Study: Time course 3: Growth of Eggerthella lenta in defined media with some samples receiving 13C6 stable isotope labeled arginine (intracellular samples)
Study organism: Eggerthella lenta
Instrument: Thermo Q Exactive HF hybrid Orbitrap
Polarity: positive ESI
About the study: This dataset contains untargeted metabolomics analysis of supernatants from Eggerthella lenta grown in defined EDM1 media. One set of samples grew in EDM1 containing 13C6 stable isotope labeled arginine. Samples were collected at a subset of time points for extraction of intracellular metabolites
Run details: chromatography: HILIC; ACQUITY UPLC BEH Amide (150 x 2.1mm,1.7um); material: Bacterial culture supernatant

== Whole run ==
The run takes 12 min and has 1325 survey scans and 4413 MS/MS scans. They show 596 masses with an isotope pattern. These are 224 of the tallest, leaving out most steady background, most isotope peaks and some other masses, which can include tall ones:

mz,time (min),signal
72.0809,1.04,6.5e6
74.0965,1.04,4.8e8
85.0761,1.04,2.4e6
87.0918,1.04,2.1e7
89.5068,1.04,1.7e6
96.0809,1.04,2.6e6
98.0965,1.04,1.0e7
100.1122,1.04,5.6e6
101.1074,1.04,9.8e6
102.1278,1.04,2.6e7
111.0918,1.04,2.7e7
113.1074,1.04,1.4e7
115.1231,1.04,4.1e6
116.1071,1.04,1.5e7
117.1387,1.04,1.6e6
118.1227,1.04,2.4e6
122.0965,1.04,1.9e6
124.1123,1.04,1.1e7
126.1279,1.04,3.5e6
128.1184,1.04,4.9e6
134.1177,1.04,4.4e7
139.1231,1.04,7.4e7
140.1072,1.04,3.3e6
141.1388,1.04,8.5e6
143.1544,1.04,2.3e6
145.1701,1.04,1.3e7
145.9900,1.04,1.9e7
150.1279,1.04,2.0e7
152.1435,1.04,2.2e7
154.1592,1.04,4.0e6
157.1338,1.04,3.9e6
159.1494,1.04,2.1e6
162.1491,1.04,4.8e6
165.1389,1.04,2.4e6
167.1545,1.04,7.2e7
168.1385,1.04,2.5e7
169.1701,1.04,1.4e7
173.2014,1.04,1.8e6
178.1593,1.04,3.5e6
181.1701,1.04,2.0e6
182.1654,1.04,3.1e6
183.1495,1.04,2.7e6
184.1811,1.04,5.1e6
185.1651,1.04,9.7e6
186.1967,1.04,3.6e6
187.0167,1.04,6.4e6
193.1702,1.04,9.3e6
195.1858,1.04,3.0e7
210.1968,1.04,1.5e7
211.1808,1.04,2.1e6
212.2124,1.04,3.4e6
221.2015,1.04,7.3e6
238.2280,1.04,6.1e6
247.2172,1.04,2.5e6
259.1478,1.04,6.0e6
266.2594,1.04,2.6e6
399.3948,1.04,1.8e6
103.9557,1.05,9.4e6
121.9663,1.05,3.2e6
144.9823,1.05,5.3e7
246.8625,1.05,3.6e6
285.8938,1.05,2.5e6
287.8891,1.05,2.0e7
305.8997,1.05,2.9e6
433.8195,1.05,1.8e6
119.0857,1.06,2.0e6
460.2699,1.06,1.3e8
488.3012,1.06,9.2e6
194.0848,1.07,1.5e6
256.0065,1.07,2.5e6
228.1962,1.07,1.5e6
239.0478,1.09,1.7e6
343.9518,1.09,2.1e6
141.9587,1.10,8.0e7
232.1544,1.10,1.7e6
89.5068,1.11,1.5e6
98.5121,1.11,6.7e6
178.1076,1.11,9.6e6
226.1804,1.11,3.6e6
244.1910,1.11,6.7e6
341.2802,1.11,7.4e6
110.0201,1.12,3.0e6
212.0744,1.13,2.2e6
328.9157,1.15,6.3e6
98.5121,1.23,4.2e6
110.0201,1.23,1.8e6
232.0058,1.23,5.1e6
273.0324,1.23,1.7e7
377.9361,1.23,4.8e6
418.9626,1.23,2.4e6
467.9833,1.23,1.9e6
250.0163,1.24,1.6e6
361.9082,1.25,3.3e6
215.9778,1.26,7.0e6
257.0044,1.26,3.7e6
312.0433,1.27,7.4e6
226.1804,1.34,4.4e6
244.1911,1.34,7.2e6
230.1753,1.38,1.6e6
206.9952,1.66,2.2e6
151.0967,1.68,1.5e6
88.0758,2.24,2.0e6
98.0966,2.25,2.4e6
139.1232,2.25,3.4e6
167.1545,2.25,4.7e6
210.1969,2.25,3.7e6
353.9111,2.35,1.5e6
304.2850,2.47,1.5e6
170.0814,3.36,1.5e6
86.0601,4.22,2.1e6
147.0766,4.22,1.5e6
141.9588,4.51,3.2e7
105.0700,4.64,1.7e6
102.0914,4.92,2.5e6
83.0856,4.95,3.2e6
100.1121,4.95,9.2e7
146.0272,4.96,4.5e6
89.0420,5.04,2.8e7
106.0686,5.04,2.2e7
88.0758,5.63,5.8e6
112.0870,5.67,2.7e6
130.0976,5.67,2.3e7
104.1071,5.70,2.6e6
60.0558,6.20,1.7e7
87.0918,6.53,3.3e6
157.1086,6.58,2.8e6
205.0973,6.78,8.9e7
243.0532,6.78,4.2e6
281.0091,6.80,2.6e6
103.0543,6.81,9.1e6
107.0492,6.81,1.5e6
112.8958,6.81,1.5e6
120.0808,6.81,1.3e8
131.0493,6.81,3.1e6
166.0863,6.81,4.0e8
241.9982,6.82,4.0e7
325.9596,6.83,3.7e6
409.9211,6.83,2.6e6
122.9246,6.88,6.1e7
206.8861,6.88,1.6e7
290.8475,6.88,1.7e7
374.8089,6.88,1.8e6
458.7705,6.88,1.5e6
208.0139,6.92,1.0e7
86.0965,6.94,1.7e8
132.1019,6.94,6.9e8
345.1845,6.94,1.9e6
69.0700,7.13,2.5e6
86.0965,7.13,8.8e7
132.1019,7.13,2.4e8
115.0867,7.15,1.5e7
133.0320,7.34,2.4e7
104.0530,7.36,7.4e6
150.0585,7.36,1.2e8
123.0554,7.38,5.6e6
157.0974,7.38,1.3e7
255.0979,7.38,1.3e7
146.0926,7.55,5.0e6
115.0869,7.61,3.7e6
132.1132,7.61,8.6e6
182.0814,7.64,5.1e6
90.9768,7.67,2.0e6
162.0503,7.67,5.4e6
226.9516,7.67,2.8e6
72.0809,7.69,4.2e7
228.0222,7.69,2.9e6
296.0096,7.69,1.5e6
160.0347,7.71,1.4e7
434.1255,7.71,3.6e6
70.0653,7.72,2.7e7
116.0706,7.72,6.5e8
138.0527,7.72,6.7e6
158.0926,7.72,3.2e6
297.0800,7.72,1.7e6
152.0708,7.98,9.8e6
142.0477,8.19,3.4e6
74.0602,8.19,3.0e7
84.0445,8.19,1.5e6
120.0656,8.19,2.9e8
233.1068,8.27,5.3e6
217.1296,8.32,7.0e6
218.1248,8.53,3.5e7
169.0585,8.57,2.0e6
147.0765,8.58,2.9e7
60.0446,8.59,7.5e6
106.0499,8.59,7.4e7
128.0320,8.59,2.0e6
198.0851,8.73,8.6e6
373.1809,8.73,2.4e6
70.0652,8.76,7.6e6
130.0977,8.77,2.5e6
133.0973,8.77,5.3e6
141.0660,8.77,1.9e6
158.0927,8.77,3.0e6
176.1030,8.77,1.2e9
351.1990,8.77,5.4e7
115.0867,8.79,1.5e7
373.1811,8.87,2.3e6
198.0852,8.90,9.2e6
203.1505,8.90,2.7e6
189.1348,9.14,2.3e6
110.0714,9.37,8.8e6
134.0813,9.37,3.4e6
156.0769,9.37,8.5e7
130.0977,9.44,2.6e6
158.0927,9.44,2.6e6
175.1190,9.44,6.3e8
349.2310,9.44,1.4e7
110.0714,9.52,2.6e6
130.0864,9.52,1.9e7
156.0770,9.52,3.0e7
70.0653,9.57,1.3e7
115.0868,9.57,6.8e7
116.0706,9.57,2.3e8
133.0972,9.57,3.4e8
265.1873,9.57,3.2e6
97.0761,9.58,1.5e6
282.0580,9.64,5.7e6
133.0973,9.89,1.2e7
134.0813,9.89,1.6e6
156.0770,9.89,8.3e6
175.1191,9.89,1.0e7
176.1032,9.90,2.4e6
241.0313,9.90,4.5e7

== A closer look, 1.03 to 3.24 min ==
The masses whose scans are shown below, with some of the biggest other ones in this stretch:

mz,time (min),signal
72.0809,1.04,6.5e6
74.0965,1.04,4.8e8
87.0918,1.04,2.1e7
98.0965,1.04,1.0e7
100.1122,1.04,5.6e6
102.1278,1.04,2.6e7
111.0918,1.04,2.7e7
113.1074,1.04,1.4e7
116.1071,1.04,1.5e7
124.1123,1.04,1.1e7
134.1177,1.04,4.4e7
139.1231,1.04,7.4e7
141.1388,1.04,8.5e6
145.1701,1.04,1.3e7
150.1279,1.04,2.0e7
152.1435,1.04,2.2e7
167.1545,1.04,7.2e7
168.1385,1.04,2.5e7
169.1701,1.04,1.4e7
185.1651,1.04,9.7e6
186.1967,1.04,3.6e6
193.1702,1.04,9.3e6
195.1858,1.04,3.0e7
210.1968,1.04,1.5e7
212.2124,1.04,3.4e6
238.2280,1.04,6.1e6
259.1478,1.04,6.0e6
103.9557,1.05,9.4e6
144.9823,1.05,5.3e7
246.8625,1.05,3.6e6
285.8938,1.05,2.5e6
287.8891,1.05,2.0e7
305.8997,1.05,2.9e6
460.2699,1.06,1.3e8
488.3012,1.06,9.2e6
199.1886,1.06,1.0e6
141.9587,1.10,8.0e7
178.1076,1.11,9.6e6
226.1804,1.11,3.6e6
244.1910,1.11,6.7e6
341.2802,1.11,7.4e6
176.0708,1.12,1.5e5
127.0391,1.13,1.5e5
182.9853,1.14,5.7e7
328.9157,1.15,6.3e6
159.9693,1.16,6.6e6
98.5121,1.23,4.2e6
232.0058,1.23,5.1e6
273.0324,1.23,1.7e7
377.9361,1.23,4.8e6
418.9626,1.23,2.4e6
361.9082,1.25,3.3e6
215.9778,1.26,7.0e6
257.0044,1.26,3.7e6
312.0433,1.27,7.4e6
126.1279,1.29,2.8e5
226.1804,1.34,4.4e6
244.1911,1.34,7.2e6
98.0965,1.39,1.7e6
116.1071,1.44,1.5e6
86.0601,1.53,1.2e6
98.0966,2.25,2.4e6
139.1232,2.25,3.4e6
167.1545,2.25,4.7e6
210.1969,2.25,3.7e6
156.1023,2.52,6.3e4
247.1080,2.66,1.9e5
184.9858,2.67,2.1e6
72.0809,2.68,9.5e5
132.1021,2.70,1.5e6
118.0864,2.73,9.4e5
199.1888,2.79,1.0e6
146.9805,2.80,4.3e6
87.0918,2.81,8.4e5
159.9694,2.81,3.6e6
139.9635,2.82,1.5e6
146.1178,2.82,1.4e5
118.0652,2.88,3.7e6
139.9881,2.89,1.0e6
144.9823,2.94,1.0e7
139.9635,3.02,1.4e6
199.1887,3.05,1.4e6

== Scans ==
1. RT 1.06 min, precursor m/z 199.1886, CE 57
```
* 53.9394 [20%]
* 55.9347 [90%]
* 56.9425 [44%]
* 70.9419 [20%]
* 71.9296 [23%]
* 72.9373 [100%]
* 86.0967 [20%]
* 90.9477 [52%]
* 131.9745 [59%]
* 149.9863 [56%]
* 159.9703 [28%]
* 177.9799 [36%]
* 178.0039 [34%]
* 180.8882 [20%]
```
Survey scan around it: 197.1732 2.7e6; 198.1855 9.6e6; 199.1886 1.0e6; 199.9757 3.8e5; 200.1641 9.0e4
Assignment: Best ion formula, uncertain: C12H24NO+. The selected precursor is its M+1 isotope peak.

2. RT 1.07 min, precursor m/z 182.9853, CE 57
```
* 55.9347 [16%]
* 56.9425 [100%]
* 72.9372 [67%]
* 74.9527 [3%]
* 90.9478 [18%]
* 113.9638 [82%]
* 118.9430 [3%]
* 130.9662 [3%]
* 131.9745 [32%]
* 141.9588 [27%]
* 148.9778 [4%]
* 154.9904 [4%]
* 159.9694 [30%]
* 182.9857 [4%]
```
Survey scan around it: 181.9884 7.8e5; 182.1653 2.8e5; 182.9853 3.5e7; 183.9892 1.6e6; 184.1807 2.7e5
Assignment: Reads as inorganic or metal-containing ion. Estimated probability 0.80.

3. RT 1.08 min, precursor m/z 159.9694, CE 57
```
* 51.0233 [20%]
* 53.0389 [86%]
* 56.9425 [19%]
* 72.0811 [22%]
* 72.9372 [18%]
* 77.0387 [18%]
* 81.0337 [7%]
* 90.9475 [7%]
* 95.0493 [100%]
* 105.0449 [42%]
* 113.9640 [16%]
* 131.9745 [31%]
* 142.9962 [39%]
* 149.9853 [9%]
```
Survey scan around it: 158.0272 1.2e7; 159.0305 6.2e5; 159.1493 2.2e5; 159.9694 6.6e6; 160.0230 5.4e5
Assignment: Likely iron adduct ion: FeC3H6NO3+. A better scan would help confirm this. Estimated probability 0.95.

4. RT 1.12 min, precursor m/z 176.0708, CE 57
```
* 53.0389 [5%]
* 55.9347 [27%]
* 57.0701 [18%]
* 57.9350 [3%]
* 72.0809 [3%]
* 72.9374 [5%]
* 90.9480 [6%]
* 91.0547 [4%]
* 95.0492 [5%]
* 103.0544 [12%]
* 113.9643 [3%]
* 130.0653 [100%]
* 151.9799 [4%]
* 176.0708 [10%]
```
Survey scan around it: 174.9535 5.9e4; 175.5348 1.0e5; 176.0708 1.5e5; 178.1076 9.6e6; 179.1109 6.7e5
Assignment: Ion C10H10NO2+, likely [M+H]+ of C10H9NO2; structure open. Estimated probability 0.92.
Possible structures for C10H9NO2 [M+H]+ (probability):
- Indole-3-acetic acid, O=C(O)Cc1c[nH]c2ccccc12, p=0.26
- 2-(1H-isoindol-1-yl)acetic acid, O=C(O)CC1N=Cc2ccccc21, p=0.03
- none of these, p=0.71
Peak assignments:
- 53.0389 = C4H5+
- 95.0492 = C6H7O+ (C4H3NO lost)
- 103.0544 = C8H7+ (C2H3NO2 lost)
- 130.0653 = C9H8N+ (CH2O2 lost)
- 176.0708 = precursor

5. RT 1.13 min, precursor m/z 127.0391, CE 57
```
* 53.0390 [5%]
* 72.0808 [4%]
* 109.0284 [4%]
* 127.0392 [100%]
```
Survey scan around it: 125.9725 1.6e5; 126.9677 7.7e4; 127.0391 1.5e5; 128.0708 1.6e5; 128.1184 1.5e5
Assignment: Composition C6H7O3+; not identified further. Estimated probability 1.00.
Peak assignments:
- 53.0390 = C4H5+ (C2H2O3 lost)
- 109.0284 = C6H5O2+ (H2O lost)
- 127.0392 = precursor

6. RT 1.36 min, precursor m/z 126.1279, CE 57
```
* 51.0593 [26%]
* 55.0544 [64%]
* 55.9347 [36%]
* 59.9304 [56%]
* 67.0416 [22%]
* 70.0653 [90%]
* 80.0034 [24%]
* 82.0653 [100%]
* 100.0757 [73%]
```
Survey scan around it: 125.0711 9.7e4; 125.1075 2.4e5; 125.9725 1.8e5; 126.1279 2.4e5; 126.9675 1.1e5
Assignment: Composition C8H16N+; not identified further. Estimated probability 0.98.
Peak assignments:
- 55.0544 = C4H7+ (C4H9N lost)
- 70.0653 = C4H8N+ (C4H8 lost)
- 82.0653 = C5H8N+ (C3H8 lost)

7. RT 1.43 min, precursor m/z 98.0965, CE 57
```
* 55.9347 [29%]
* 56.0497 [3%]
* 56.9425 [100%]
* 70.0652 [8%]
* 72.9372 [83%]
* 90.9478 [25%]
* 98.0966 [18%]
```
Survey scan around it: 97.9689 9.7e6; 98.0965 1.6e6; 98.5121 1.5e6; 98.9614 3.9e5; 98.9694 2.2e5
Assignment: Composition C6H12N+; not identified further. Some main peaks are unassigned, so the spectrum may be mixed. The spectrum may be mixed.

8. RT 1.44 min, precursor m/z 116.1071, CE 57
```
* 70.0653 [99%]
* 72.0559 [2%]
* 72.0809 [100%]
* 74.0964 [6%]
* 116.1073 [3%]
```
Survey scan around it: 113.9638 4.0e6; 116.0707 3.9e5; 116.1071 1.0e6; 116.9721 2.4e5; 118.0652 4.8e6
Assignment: Composition C6H14NO+; not identified further. Estimated probability 1.00.
Peak assignments:
- 70.0653 = C4H8N+ (C2H6O lost)
- 72.0809 = C4H10N+ (C2H4O lost)
- 74.0964 = C4H12N+ (C2H2O lost)
- 116.1073 = precursor

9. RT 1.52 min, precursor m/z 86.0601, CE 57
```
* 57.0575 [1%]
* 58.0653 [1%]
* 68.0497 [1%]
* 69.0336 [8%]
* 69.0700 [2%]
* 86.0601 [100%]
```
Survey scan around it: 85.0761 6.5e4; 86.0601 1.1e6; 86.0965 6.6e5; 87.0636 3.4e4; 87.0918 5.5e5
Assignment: Composition C4H8NO+; not identified further. Estimated probability 1.00.
Peak assignments:
- 58.0653 = C3H8N+ (CO lost)
- 68.0497 = C4H6N+ (H2O lost)
- 69.0336 = C4H5O+ (NH3 lost)
- 86.0601 = precursor

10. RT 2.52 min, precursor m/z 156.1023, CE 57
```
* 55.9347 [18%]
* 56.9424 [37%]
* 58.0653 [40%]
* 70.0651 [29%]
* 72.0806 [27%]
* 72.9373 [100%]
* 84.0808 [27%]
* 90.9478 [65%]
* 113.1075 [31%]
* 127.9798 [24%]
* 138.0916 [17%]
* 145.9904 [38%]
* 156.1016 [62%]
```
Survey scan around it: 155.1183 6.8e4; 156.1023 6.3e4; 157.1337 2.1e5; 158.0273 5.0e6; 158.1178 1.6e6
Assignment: Small ions: 138.0916 C8H12NO+, 84.0808 C5H10N+, 72.0806 C4H10N+, 70.0651 C4H8N+, 58.0653 C3H8N+. The spectrum may be mixed.

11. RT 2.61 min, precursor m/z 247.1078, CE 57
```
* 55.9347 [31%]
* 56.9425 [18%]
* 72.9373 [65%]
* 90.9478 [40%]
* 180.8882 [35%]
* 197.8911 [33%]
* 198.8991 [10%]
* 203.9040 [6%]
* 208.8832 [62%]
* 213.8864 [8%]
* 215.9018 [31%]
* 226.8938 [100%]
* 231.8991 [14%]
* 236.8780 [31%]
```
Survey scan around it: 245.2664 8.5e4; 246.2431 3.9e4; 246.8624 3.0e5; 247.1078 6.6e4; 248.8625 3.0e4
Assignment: Reads as inorganic or metal-containing ion. Estimated probability 0.80. The spectrum may be mixed.

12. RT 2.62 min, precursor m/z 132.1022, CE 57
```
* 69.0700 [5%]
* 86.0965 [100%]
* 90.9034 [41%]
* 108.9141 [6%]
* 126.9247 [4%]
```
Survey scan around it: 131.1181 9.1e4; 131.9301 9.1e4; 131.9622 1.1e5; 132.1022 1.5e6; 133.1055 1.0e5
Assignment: [M+H]+ of C6H13NO2; a weak lead is Leucine, CC(C)CC(N)C(=O)O or something close to it. Estimated probability 0.55. Likely class: Carboxylic acids and derivatives.
Peak assignments:
- 69.0700 = C5H9+ (CH5NO2 lost)
- 86.0965 = C5H12N+ (CH2O2 lost)

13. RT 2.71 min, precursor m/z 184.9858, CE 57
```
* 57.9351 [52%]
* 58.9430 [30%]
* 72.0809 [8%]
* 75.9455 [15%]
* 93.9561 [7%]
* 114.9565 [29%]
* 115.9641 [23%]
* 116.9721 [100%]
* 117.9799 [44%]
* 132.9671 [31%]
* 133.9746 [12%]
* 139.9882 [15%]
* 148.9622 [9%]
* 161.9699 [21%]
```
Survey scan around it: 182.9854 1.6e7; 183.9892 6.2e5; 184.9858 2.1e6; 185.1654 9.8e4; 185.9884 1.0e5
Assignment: Reads as inorganic or metal-containing ion. Estimated probability 0.80.

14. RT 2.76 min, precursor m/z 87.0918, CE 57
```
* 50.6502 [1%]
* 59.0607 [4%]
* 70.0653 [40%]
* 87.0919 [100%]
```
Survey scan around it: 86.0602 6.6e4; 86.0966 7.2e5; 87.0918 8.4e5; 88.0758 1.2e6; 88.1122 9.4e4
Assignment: Tentatively Piperazine, C1CNCCN1 (C4H10N2, [M+H]+). Estimated probability 0.69.
Possible structures for C4H10N2 [M+H]+ (probability):
- Piperazine, C1CNCCN1, p=0.69
- pyrrolidin-3-amine, NC1CCNC1, p=0.04
- none of these, p=0.27
Peak assignments:
- 59.0607 = C2H7N2+ (C2H4 lost)
- 70.0653 = C4H8N+ (NH3 lost)
- 87.0919 = precursor

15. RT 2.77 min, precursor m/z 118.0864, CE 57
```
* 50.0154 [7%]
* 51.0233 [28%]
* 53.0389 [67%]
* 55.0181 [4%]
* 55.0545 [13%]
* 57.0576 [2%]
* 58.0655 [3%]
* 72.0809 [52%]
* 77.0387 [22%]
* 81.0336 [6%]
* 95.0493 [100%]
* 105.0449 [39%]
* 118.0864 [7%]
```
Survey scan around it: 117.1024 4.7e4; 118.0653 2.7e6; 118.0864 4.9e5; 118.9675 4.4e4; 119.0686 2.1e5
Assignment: Composition C5H12NO2+; not identified further. The spectrum may be mixed.

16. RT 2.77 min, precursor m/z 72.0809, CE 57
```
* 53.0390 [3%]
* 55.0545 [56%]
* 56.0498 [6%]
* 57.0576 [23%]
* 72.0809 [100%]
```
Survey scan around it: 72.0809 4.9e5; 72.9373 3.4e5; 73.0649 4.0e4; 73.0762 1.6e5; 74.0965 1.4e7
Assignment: Ion C4H10N+, likely [M+H]+ of C4H9N; structure open. Estimated probability 0.91.
Possible structures (probability):
- Pyrrolidine, C1CCNC1 as [M+H]+, p=0.24
- 1-amino-2-methylpropan-2-ol, CC(C)(O)CN as [M+H-H2O]+, p=0.05
- none of these, p=0.71
Peak assignments:
- 55.0545 = C4H7+ (NH3 lost)
- 56.0498 = C3H6N+ (CH4 lost)
- 72.0809 = precursor

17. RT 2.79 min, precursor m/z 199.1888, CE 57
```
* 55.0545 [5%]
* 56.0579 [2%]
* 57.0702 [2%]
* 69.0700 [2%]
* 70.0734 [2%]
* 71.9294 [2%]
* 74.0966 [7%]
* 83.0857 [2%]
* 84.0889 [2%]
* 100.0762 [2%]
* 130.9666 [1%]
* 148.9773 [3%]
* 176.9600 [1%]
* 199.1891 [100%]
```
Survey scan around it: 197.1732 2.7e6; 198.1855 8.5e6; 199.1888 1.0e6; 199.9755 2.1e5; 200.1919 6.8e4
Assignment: Small ions: 74.0966 C4H12N+.

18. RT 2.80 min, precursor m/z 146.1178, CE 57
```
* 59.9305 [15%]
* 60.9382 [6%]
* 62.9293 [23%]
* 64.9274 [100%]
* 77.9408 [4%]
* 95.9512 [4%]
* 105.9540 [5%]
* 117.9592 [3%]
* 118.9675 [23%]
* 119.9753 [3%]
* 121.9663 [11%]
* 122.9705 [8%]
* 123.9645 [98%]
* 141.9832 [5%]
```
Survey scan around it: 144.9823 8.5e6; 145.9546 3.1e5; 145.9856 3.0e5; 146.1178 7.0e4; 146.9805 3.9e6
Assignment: Best ion formula, uncertain: C7H16NO2+. Some main peaks are unassigned, so the spectrum may be mixed. The spectrum may be mixed.

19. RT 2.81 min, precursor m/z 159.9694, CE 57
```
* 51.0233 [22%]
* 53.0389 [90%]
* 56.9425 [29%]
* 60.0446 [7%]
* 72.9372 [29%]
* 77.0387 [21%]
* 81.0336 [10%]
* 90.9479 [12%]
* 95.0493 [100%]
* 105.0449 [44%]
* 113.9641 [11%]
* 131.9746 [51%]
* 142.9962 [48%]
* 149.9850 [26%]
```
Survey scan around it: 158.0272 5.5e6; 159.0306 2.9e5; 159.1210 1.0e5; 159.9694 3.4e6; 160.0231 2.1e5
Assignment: Mass differences fit CO to 131.9746, CH2O2 to 113.9641.

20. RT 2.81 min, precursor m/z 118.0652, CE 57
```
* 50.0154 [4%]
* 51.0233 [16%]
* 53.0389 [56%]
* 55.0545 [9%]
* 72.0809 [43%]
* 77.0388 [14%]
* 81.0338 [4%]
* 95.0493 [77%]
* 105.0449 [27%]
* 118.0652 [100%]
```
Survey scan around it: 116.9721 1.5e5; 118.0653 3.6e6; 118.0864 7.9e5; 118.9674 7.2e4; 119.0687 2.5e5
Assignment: Composition C8H8N+; not identified further.

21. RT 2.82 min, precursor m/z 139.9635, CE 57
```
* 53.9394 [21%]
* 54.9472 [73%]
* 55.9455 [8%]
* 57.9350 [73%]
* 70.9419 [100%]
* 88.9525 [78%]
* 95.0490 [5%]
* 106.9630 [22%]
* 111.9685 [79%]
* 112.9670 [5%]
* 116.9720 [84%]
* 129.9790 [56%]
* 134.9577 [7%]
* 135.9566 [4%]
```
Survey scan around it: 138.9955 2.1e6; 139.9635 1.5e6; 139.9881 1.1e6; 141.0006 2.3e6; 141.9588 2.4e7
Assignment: Reads as inorganic or metal-containing ion. Estimated probability 0.80.

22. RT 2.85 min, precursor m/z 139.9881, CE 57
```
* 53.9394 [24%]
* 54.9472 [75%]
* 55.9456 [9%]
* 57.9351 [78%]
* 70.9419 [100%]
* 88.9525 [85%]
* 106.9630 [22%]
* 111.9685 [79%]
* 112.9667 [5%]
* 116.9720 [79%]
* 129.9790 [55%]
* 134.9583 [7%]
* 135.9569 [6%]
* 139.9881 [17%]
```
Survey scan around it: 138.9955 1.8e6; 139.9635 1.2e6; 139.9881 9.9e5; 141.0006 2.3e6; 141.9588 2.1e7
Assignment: Reads as inorganic or metal-containing ion. Estimated probability 0.80. The spectrum may be mixed.

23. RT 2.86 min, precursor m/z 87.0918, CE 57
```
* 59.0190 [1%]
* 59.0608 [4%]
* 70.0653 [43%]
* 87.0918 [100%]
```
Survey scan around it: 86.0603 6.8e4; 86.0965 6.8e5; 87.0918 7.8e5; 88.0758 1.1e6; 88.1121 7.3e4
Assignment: Ion C4H11N2+, likely [M+H]+ of C4H10N2; structure open. Estimated probability 0.85.
Peak assignments:
- 59.0608 = C2H7N2+ (C2H4 lost)
- 70.0653 = C4H8N+ (NH3 lost)
- 87.0918 = precursor

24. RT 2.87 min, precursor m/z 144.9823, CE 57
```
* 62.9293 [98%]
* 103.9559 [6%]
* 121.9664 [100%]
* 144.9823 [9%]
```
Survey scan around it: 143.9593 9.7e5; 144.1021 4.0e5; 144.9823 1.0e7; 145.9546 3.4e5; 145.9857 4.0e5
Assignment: Reads as inorganic or metal-containing ion. Estimated probability 0.80.

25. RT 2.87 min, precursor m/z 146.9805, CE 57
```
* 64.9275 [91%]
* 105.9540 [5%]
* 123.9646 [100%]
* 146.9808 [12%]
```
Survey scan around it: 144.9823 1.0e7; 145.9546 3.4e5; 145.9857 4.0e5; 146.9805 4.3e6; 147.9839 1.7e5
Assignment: Reads as inorganic or metal-containing ion. Estimated probability 0.80.

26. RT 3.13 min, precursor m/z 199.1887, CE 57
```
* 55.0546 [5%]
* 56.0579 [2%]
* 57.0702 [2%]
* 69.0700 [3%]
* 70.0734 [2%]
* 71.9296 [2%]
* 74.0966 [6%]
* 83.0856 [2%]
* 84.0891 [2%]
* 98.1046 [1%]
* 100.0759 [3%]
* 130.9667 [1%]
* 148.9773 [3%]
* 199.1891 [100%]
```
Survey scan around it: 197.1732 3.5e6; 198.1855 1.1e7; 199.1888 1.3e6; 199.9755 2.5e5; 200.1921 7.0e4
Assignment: Small ions: 74.0966 C4H12N+.

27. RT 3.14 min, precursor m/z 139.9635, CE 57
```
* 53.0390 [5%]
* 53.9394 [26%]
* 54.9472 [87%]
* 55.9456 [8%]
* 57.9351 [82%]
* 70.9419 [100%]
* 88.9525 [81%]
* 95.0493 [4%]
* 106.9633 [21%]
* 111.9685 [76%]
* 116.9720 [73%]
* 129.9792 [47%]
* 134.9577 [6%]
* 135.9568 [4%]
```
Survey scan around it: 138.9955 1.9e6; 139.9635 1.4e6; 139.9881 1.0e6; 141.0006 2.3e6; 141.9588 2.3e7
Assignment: Reads as inorganic or metal-containing ion. Estimated probability 0.80.

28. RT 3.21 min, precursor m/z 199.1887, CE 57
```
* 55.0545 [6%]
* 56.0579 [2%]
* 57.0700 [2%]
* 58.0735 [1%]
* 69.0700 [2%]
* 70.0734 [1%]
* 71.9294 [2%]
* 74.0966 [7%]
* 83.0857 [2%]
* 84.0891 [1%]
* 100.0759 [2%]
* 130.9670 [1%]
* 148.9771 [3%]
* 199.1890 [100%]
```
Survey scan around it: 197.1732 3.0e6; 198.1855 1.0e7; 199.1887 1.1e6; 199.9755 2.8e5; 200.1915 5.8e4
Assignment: Small ions: 74.0966 C4H12N+.

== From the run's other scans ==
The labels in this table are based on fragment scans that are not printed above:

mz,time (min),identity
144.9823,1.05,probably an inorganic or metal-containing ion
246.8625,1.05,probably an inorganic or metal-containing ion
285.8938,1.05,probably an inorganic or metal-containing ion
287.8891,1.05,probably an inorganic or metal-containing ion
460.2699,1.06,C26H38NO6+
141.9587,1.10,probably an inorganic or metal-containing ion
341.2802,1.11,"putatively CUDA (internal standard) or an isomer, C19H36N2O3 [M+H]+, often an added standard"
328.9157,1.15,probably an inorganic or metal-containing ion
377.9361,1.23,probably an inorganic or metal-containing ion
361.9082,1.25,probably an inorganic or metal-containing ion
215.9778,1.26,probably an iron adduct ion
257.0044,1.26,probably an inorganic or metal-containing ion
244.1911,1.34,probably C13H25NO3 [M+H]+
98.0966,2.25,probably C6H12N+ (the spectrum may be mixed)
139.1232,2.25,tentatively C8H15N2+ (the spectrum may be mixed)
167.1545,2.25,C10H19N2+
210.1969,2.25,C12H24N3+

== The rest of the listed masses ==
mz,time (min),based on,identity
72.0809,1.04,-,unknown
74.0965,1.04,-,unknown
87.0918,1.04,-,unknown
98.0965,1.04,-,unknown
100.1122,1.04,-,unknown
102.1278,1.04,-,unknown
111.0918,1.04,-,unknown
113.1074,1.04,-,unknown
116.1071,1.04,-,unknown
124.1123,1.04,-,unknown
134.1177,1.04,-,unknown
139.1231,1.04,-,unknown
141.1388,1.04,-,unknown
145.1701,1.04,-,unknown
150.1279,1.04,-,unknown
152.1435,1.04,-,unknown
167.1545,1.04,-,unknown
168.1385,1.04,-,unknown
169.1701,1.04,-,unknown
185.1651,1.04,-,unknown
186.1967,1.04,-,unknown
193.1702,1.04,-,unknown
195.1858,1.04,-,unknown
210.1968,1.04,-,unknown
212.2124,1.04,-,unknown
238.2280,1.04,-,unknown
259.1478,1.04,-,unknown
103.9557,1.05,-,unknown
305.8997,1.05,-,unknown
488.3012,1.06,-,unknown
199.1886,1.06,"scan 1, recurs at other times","perhaps an isotope peak of C12H24NO+ (perhaps background, or a peak's tail)"
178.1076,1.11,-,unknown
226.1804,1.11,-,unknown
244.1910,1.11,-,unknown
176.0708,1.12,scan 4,probably C10H9NO2 [M+H]+
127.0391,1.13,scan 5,C6H7O3+
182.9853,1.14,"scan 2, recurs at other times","probably an inorganic or metal-containing ion (perhaps background, or a peak's tail)"
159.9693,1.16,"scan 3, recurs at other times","probably an iron adduct ion (perhaps background, or a peak's tail)"
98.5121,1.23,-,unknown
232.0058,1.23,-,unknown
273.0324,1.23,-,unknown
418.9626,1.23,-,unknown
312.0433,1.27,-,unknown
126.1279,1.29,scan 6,C8H16N+
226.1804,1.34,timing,probably [M+H-H2O]+ of the molecule that gives 244.1911 (C13H25NO3)
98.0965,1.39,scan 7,probably C6H12N+ (the spectrum may be mixed)
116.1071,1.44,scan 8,C6H14NO+
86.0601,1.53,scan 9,C4H8NO+
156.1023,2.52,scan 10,unknown
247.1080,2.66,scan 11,probably an inorganic or metal-containing ion
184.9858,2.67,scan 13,probably an inorganic or metal-containing ion
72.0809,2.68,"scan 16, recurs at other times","probably C4H9N [M+H]+ (perhaps background, or a peak's tail)"
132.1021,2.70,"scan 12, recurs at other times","tentatively Leucine or an isomer, C6H13NO2 [M+H]+ (perhaps background, or a peak's tail)"
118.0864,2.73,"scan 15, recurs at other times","probably C5H12NO2+ (the spectrum may be mixed) (perhaps background, or a peak's tail)"
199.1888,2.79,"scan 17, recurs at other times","unknown (perhaps background, or a peak's tail)"
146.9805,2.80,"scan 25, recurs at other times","probably an inorganic or metal-containing ion (perhaps background, or a peak's tail)"
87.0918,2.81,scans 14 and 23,"tentatively Piperazine, C4H10N2 [M+H]+"
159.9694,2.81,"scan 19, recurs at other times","unknown (perhaps background, or a peak's tail)"
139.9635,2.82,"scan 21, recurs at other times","probably an inorganic or metal-containing ion (perhaps background, or a peak's tail)"
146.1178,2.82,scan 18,tentatively C7H16NO2+ (the spectrum may be mixed)
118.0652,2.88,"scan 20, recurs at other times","probably C8H8N+ (perhaps background, or a peak's tail)"
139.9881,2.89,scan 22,probably an inorganic or metal-containing ion
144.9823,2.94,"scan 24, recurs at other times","probably an inorganic or metal-containing ion (perhaps background, or a peak's tail)"
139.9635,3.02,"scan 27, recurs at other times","probably an inorganic or metal-containing ion (perhaps background, or a peak's tail)"
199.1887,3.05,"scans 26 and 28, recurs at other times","unknown (perhaps background, or a peak's tail)"

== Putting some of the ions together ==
- At 1.34 min, 2 masses probably come from one molecule, C13H25NO3: 244.1911 [M+H]+ and 226.1804 [M+H-H2O]+.